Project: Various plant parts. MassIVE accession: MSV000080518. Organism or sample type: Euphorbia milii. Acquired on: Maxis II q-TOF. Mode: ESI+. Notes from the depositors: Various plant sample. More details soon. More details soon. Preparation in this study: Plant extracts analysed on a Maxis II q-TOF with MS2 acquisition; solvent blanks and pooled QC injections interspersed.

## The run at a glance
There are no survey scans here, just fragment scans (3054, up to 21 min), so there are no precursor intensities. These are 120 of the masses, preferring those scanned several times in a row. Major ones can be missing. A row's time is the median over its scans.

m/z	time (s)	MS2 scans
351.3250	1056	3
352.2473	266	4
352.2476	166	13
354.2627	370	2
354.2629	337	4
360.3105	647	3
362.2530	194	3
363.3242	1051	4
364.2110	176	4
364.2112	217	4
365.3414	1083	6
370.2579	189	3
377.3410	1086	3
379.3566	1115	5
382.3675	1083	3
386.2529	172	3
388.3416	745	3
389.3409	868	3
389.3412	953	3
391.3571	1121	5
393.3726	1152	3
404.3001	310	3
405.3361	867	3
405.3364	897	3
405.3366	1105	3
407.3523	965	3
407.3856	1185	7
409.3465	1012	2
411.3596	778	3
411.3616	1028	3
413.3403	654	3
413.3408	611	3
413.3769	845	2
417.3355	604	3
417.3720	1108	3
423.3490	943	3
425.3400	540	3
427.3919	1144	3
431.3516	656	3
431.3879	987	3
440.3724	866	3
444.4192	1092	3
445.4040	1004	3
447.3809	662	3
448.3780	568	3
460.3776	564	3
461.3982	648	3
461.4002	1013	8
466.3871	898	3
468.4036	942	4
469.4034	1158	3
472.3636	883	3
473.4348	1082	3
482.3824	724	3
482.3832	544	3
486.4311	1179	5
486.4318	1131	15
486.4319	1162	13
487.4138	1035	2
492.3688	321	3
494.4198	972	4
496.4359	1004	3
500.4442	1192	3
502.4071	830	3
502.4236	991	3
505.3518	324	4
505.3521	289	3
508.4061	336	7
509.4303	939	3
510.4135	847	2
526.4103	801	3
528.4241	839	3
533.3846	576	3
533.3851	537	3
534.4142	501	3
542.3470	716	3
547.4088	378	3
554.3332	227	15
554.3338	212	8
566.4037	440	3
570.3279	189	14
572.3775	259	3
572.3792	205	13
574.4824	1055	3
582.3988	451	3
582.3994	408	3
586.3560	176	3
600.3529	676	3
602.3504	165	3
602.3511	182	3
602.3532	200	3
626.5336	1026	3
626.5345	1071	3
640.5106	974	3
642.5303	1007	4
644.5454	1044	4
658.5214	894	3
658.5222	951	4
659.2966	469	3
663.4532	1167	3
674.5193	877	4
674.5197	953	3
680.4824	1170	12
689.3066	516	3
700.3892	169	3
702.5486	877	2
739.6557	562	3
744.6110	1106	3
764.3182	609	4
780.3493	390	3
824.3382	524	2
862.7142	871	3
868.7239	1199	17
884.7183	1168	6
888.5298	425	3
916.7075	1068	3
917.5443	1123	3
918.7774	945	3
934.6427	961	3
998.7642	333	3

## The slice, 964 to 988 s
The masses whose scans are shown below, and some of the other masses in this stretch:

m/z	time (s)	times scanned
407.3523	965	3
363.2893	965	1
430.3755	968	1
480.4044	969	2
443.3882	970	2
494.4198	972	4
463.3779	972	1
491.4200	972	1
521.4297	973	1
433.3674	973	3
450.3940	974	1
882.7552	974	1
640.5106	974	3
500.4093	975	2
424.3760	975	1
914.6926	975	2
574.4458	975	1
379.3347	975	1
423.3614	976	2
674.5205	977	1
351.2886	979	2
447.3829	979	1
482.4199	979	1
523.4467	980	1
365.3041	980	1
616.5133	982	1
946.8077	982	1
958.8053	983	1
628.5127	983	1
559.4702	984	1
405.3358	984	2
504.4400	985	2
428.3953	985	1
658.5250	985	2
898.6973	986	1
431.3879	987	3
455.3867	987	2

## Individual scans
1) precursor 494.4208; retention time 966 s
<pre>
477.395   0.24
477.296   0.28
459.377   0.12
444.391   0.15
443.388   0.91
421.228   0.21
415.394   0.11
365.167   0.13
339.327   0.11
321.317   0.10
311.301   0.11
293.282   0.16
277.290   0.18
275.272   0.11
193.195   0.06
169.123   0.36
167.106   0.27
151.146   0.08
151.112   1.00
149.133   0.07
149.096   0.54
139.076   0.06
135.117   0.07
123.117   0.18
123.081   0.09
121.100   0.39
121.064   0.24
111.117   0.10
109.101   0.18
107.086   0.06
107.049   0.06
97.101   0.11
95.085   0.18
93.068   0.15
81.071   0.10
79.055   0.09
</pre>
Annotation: Likely formula C30H52O4 ([M+NH4]+, ion C30H56NO4+). Confidence 0.81.
Peaks: 477.395: C30H53O4+ (NH3 lost); 459.377: C30H51O3+ (H2O + NH3 lost); 415.394: C29H51O+ (CH5NO3 lost); 339.327: C22H43O2+; 321.317: C22H41O+; 293.282: C20H37O+; 277.290: C20H37+; 275.272: C20H35+; 193.195: C14H25+; 169.123: C10H17O2+; 167.106: C10H15O2+; 151.146: C11H19+; 151.112: C10H15O+; 149.096: C10H13O+; 139.076: C8H11O2+; 135.117: C10H15+; 123.117: C9H15+; 123.081: C8H11O+; 121.064: C8H9O+; 111.117: C8H15+; 109.101: C8H13+; 107.086: C8H11+; 107.049: C7H7O+; 97.101: C7H13+; 95.085: C7H11+; 81.071: C6H9+; 79.055: C6H7+

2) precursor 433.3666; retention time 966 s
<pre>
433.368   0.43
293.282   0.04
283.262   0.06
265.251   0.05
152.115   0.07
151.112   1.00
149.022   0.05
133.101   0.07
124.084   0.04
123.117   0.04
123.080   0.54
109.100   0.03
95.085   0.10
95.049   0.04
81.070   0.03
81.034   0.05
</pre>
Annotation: Tentative formulas, best first: C28H49O3+, score 0.63. If C28H49O3+: assigned ions: 293.282 C20H37O+, 283.262 C18H35O2+, 265.251 C18H33O+, 151.112 C10H15O+, 123.117 C9H15+, 123.080 C8H11O+, 95.085 C7H11+, 81.034 C5H5O+.

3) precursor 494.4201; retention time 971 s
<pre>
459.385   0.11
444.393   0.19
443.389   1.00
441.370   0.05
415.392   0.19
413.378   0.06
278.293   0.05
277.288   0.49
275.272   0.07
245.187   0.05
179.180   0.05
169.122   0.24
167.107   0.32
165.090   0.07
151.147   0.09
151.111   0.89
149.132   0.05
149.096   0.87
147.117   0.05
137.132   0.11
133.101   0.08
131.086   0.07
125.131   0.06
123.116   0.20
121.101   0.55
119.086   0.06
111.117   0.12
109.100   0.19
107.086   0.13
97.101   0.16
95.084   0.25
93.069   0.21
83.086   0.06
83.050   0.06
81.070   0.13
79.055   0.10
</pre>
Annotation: Likely formula C30H52O4 ([M+NH4]+, ion C30H56NO4+). Confidence 0.84.
Peaks: 459.385: C30H51O3+ (H2O + NH3 lost); 441.370: C30H49O2+ (2 H2O + NH3 lost); 415.392: C29H51O+ (CH5NO3 lost); 413.378: C29H49O+; 277.288: C20H37+; 275.272: C20H35+; 245.187: C17H25O+; 179.180: C13H23+; 169.122: C10H17O2+; 167.107: C10H15O2+; 165.090: C10H13O2+; 151.147: C11H19+; 151.111: C10H15O+; 149.096: C10H13O+; 147.117: C11H15+; 137.132: C10H17+; 131.086: C10H11+; 125.131: C9H17+; 123.116: C9H15+; 119.086: C9H11+; 111.117: C8H15+; 109.100: C8H13+; 107.086: C8H11+; 97.101: C7H13+; 95.084: C7H11+; 93.069: C7H9+; 83.086: C6H11+; 83.050: C5H7O+; 81.070: C6H9+; 79.055: C6H7+

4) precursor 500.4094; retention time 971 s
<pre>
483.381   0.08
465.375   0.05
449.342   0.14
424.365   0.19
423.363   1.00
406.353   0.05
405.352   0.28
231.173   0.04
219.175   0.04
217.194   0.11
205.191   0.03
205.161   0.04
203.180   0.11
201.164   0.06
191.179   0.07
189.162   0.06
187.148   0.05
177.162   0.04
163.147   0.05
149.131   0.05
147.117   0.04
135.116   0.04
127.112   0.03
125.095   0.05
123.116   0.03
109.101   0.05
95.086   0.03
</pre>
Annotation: Likely formula C32H50O3 ([M+NH4]+, ion C32H54NO3+). Confidence 0.94.
Peaks: 483.381: C32H51O3+ (NH3 lost); 465.375: C32H49O2+ (H2O + NH3 lost); 423.363: C30H47O+ (C2H7NO2 lost); 405.352: C30H45+; 231.173: C16H23O+; 217.194: C16H25+; 203.180: C15H23+; 201.164: C15H21+; 191.179: C14H23+; 189.162: C14H21+; 187.148: C14H19+; 177.162: C13H21+; 163.147: C12H19+; 147.117: C11H15+; 135.116: C10H15+; 125.095: C8H13O+; 109.101: C8H13+

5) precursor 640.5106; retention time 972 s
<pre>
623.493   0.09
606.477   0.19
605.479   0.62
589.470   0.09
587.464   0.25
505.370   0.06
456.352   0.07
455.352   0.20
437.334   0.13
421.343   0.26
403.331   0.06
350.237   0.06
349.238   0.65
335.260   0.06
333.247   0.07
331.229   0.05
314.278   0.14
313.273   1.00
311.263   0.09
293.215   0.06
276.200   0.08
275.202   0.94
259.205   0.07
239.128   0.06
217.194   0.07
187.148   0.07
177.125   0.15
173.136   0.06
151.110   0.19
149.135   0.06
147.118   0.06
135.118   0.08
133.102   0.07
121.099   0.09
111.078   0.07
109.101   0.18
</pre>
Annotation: Small ions: 135.118 C10H15+.

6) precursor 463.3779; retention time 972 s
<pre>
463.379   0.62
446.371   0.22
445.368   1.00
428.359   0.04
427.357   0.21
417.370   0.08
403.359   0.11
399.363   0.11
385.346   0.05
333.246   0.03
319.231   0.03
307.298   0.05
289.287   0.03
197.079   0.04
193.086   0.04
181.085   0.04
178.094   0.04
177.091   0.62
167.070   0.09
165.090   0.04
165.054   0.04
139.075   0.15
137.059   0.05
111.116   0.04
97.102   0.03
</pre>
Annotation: Ion formula C29H51O4+; adduct and structure open. Confidence 1.00.
Peaks: 463.379: precursor; 445.368: C29H49O3+ (H2O lost); 427.357: C29H47O2+ (2 H2O lost); 417.370: C28H49O2+ (CH2O2 lost); 403.359: C27H47O2+ (C2H4O2 lost); 399.363: C28H47O+ (CH2O2 + H2O lost); 385.346: C27H45O+ (C2H6O3 lost); 307.298: C21H39O+; 197.079: C10H13O4+; 193.086: C11H13O3+; 181.085: C10H13O3+; 177.091: C11H13O2+; 167.070: C9H11O3+; 139.075: C8H11O2+; 137.059: C8H9O2+

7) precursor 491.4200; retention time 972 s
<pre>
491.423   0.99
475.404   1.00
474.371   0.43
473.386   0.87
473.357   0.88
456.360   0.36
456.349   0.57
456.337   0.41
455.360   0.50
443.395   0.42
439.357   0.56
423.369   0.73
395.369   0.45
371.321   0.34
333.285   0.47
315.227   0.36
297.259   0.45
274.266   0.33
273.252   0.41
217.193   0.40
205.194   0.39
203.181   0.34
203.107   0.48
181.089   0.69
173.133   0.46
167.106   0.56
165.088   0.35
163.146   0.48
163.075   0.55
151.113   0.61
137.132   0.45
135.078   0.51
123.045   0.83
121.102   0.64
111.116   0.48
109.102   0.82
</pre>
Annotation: Best ion formula, uncertain: C30H55N2O3+. This ion alone may not settle the call. Confidence 0.85.
Peaks: 491.423: precursor; 443.395: C29H51N2O+ (CH4O2 lost); 395.369: C29H47+; 273.252: C15H33N2O2+; 205.194: C15H25+; 203.181: C15H23+; 203.107: C13H15O2+; 173.133: C13H17+; 167.106: C10H15O2+; 163.146: C7H19N2O2+; 163.075: C10H11O2+; 151.113: C10H15O+; 137.132: C10H17+; 135.078: C4H11N2O3+; 123.045: C7H7O2+; 111.116: C8H15+; 109.102: C8H13+

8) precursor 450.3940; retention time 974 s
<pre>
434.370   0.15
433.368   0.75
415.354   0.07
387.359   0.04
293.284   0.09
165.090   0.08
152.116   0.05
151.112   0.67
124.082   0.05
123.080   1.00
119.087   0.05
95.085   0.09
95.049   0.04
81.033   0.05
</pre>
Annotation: Best ion formula, uncertain: C28H52NO3+. Confidence 0.88.
Peaks: 433.368: C28H49O3+ (NH3 lost); 415.354: C28H47O2+ (H2O + NH3 lost); 293.284: C20H37O+; 165.090: C10H13O2+; 151.112: C10H15O+; 123.080: C8H11O+; 119.087: C9H11+; 95.085: C7H11+; 95.049: C6H7O+; 81.033: C5H5O+

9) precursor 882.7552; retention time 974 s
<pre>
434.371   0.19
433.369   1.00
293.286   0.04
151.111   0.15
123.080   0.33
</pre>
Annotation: Best ion formula, uncertain: C56H100NO6+. Confidence 0.69.
Peaks: 433.369: C28H49O3+; 151.111: C10H15O+; 123.080: C8H11O+

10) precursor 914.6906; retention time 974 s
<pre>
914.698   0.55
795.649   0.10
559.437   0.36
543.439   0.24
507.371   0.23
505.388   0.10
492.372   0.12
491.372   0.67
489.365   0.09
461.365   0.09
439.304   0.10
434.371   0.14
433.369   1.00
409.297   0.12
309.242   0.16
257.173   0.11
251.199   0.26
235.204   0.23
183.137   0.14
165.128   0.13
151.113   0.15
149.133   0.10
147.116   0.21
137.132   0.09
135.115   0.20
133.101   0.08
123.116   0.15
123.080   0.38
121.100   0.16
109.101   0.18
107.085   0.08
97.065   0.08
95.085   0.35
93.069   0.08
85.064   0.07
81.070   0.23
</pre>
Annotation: Not annotated.

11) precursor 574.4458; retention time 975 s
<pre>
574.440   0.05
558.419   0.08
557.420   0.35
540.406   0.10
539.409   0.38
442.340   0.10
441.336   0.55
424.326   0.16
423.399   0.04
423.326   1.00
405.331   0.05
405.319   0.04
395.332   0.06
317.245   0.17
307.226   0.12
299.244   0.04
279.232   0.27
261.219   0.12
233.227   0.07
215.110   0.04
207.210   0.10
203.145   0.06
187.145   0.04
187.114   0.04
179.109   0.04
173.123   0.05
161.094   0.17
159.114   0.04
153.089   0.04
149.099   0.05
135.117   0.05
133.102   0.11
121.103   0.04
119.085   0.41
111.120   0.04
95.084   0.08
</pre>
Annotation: Tentative formulas, best first: C30H60N3O7+, score 0.09. Neutral losses: NH3 to 557.420, H2O + NH3 to 539.409.

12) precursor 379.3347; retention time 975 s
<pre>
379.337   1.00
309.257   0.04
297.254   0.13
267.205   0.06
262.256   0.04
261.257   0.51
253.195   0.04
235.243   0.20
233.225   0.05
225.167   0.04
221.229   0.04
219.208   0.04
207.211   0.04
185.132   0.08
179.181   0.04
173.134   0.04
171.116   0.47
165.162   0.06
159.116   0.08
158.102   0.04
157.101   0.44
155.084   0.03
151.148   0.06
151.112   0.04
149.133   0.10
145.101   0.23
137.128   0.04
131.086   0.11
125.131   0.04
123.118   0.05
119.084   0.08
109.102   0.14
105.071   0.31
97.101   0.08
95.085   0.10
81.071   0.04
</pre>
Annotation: Tentative formulas, best first: C28H43+, score 0.64; C23H43N2O2+, score 0.15. If C28H43+: fragments: 309.257 C23H33+, 297.254 C22H33+, 261.257 C19H33+, 253.195 C19H25+, 235.243 C17H31+, 233.225 C17H29+, 219.208 C16H27+, 207.211 C15H27+, 185.132 C14H17+, 171.116 C13H15+, 165.162 C12H21+, 159.116 C12H15+, 157.101 C12H13+, 155.084 C12H11+, 151.148 C11H19+, 145.101 C11H13+, 131.086 C10H11+, 125.131 C9H17+, 123.118 C9H15+, 119.084 C9H11+, 109.102 C8H13+, 105.071 C8H9+, 97.101 C7H13+, 95.085 C7H11+, 81.071 C6H9+.

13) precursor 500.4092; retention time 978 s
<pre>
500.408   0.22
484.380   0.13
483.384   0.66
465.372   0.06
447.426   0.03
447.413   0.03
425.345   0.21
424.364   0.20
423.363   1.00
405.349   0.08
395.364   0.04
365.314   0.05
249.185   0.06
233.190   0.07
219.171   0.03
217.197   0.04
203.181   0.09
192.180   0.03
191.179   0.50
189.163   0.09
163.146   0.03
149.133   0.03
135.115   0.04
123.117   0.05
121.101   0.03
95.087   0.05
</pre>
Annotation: Likely formula C32H50O3 ([M+NH4]+, ion C32H54NO3+). Confidence 0.85.
Peaks: 500.408: precursor; 484.380: C31H50NO3+ (CH4 lost); 483.384: C32H51O3+ (NH3 lost); 465.372: C32H49O2+ (H2O + NH3 lost); 425.345: C29H45O2+ (C3H9NO lost); 423.363: C30H47O+ (C2H7NO2 lost); 405.349: C30H45+; 249.185: C16H25O2+; 233.190: C16H25O+; 217.197: C16H25+; 203.181: C15H23+; 191.179: C14H23+; 189.163: C14H21+; 135.115: C10H15+; 123.117: C9H15+; 95.087: C7H11+

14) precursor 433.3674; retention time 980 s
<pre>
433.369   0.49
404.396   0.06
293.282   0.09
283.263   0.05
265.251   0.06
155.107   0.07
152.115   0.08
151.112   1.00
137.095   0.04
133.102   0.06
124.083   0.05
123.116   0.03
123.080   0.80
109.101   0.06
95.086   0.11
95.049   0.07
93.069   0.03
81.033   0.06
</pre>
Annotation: Tentative formulas, best first: C28H49O3+, score 0.58. If C28H49O3+: peaks explained: 293.282 C20H37O+, 283.263 C18H35O2+, 265.251 C18H33O+, 155.107 C9H15O2+, 151.112 C10H15O+, 123.080 C8H11O+, 109.101 C8H13+, 95.086 C7H11+, 95.049 C6H7O+, 81.033 C5H5O+.

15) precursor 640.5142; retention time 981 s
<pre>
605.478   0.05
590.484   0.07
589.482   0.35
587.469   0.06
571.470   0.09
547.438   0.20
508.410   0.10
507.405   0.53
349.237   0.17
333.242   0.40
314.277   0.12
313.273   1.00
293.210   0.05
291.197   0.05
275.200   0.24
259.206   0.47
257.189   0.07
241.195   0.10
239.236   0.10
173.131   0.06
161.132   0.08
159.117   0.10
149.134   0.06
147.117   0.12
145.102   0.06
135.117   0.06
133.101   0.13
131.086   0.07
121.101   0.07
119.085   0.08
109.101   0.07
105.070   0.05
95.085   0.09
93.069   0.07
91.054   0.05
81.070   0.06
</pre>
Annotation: Best ion formula, uncertain: C37H70NO7+. This ion alone may not settle the call. Confidence 0.88.
Peaks: 605.478: C37H65O6+ (H2O + NH3 lost); 587.469: C37H63O5+ (2 H2O + NH3 lost); 547.438: C34H59O5+; 507.405: C31H55O5+; 349.237: C21H33O4+; 333.242: C21H33O3+; 313.273: C19H37O3+; 293.210: C18H29O3+; 291.197: C18H27O3+; 275.200: C18H27O2+; 259.206: C18H27O+; 257.189: C18H25O+; 241.195: C18H25+; 239.236: C16H31O+; 173.131: C13H17+; 159.117: C12H15+; 147.117: C11H15+; 145.102: C11H13+; 135.117: C10H15+; 131.086: C10H11+; 119.085: C9H11+; 109.101: C8H13+; 105.070: C8H9+; 95.085: C7H11+; 93.069: C7H9+; 91.054: C7H7+; 81.070: C6H9+

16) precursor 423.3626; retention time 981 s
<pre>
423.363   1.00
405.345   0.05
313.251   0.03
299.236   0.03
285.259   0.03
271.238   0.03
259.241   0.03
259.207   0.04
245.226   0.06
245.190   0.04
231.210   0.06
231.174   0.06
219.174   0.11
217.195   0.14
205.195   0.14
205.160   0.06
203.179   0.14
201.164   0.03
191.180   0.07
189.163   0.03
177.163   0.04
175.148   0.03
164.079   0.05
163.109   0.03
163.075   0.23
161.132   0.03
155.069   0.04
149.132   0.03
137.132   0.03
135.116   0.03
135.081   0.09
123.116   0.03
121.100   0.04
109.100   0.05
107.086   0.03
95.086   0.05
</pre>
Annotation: Ion formula C30H47O+; adduct and structure open. Confidence 1.00.
Peaks: 423.363: precursor; 313.251: C22H33O+; 299.236: C21H31O+; 285.259: C21H33+; 271.238: C20H31+; 259.241: C19H31+; 259.207: C18H27O+; 245.226: C18H29+; 245.190: C17H25O+; 231.210: C17H27+; 231.174: C16H23O+; 219.174: C15H23O+; 217.195: C16H25+; 205.195: C15H25+; 205.160: C14H21O+; 203.179: C15H23+; 201.164: C15H21+; 191.180: C14H23+; 189.163: C14H21+; 177.163: C13H21+; 175.148: C13H19+; 137.132: C10H17+; 135.116: C10H15+; 135.081: C9H11O+; 123.116: C9H15+; 109.100: C8H13+; 107.086: C8H11+; 95.086: C7H11+

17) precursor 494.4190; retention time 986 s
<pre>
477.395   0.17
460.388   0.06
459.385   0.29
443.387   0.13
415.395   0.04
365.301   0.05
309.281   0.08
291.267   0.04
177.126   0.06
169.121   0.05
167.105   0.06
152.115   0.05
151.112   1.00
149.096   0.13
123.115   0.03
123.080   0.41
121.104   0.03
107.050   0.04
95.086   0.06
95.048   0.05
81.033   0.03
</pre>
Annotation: Best ion formula, uncertain: C30H56NO4+. Confidence 0.54.
Peaks: 477.395: C30H53O4+ (NH3 lost); 459.385: C30H51O3+ (H2O + NH3 lost); 415.395: C29H51O+ (CH5NO3 lost); 365.301: C23H41O3+; 309.281: C20H37O2+; 177.126: C12H17O+; 169.121: C10H17O2+; 167.105: C10H15O2+; 151.112: C10H15O+; 149.096: C10H13O+; 123.080: C8H11O+; 107.050: C7H7O+; 95.086: C7H11+; 95.048: C6H7O+

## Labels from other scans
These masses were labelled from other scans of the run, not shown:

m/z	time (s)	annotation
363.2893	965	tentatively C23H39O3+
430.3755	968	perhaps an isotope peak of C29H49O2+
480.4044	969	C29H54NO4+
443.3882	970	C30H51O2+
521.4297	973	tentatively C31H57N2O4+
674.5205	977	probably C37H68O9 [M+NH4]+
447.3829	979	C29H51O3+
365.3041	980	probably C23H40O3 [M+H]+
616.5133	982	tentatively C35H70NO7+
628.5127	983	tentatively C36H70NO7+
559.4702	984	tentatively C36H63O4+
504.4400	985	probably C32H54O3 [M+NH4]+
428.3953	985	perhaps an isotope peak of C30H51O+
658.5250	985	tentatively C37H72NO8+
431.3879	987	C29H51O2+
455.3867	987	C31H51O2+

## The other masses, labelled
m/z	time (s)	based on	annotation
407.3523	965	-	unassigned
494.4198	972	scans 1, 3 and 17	probably C30H52O4 [M+NH4]+
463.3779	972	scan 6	C29H51O4+
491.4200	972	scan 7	tentatively C30H55N2O3+
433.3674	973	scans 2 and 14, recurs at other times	unassigned (perhaps background, or a peak's tail)
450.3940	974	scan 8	tentatively C28H52NO3+
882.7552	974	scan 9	tentatively C56H100NO6+
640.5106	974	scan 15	tentatively C37H70NO7+
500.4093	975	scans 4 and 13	probably C32H50O3 [M+NH4]+
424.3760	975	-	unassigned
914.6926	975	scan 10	unassigned
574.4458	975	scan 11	unassigned
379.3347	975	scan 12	unassigned
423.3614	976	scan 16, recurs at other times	C30H47O+ (perhaps background, or a peak's tail)
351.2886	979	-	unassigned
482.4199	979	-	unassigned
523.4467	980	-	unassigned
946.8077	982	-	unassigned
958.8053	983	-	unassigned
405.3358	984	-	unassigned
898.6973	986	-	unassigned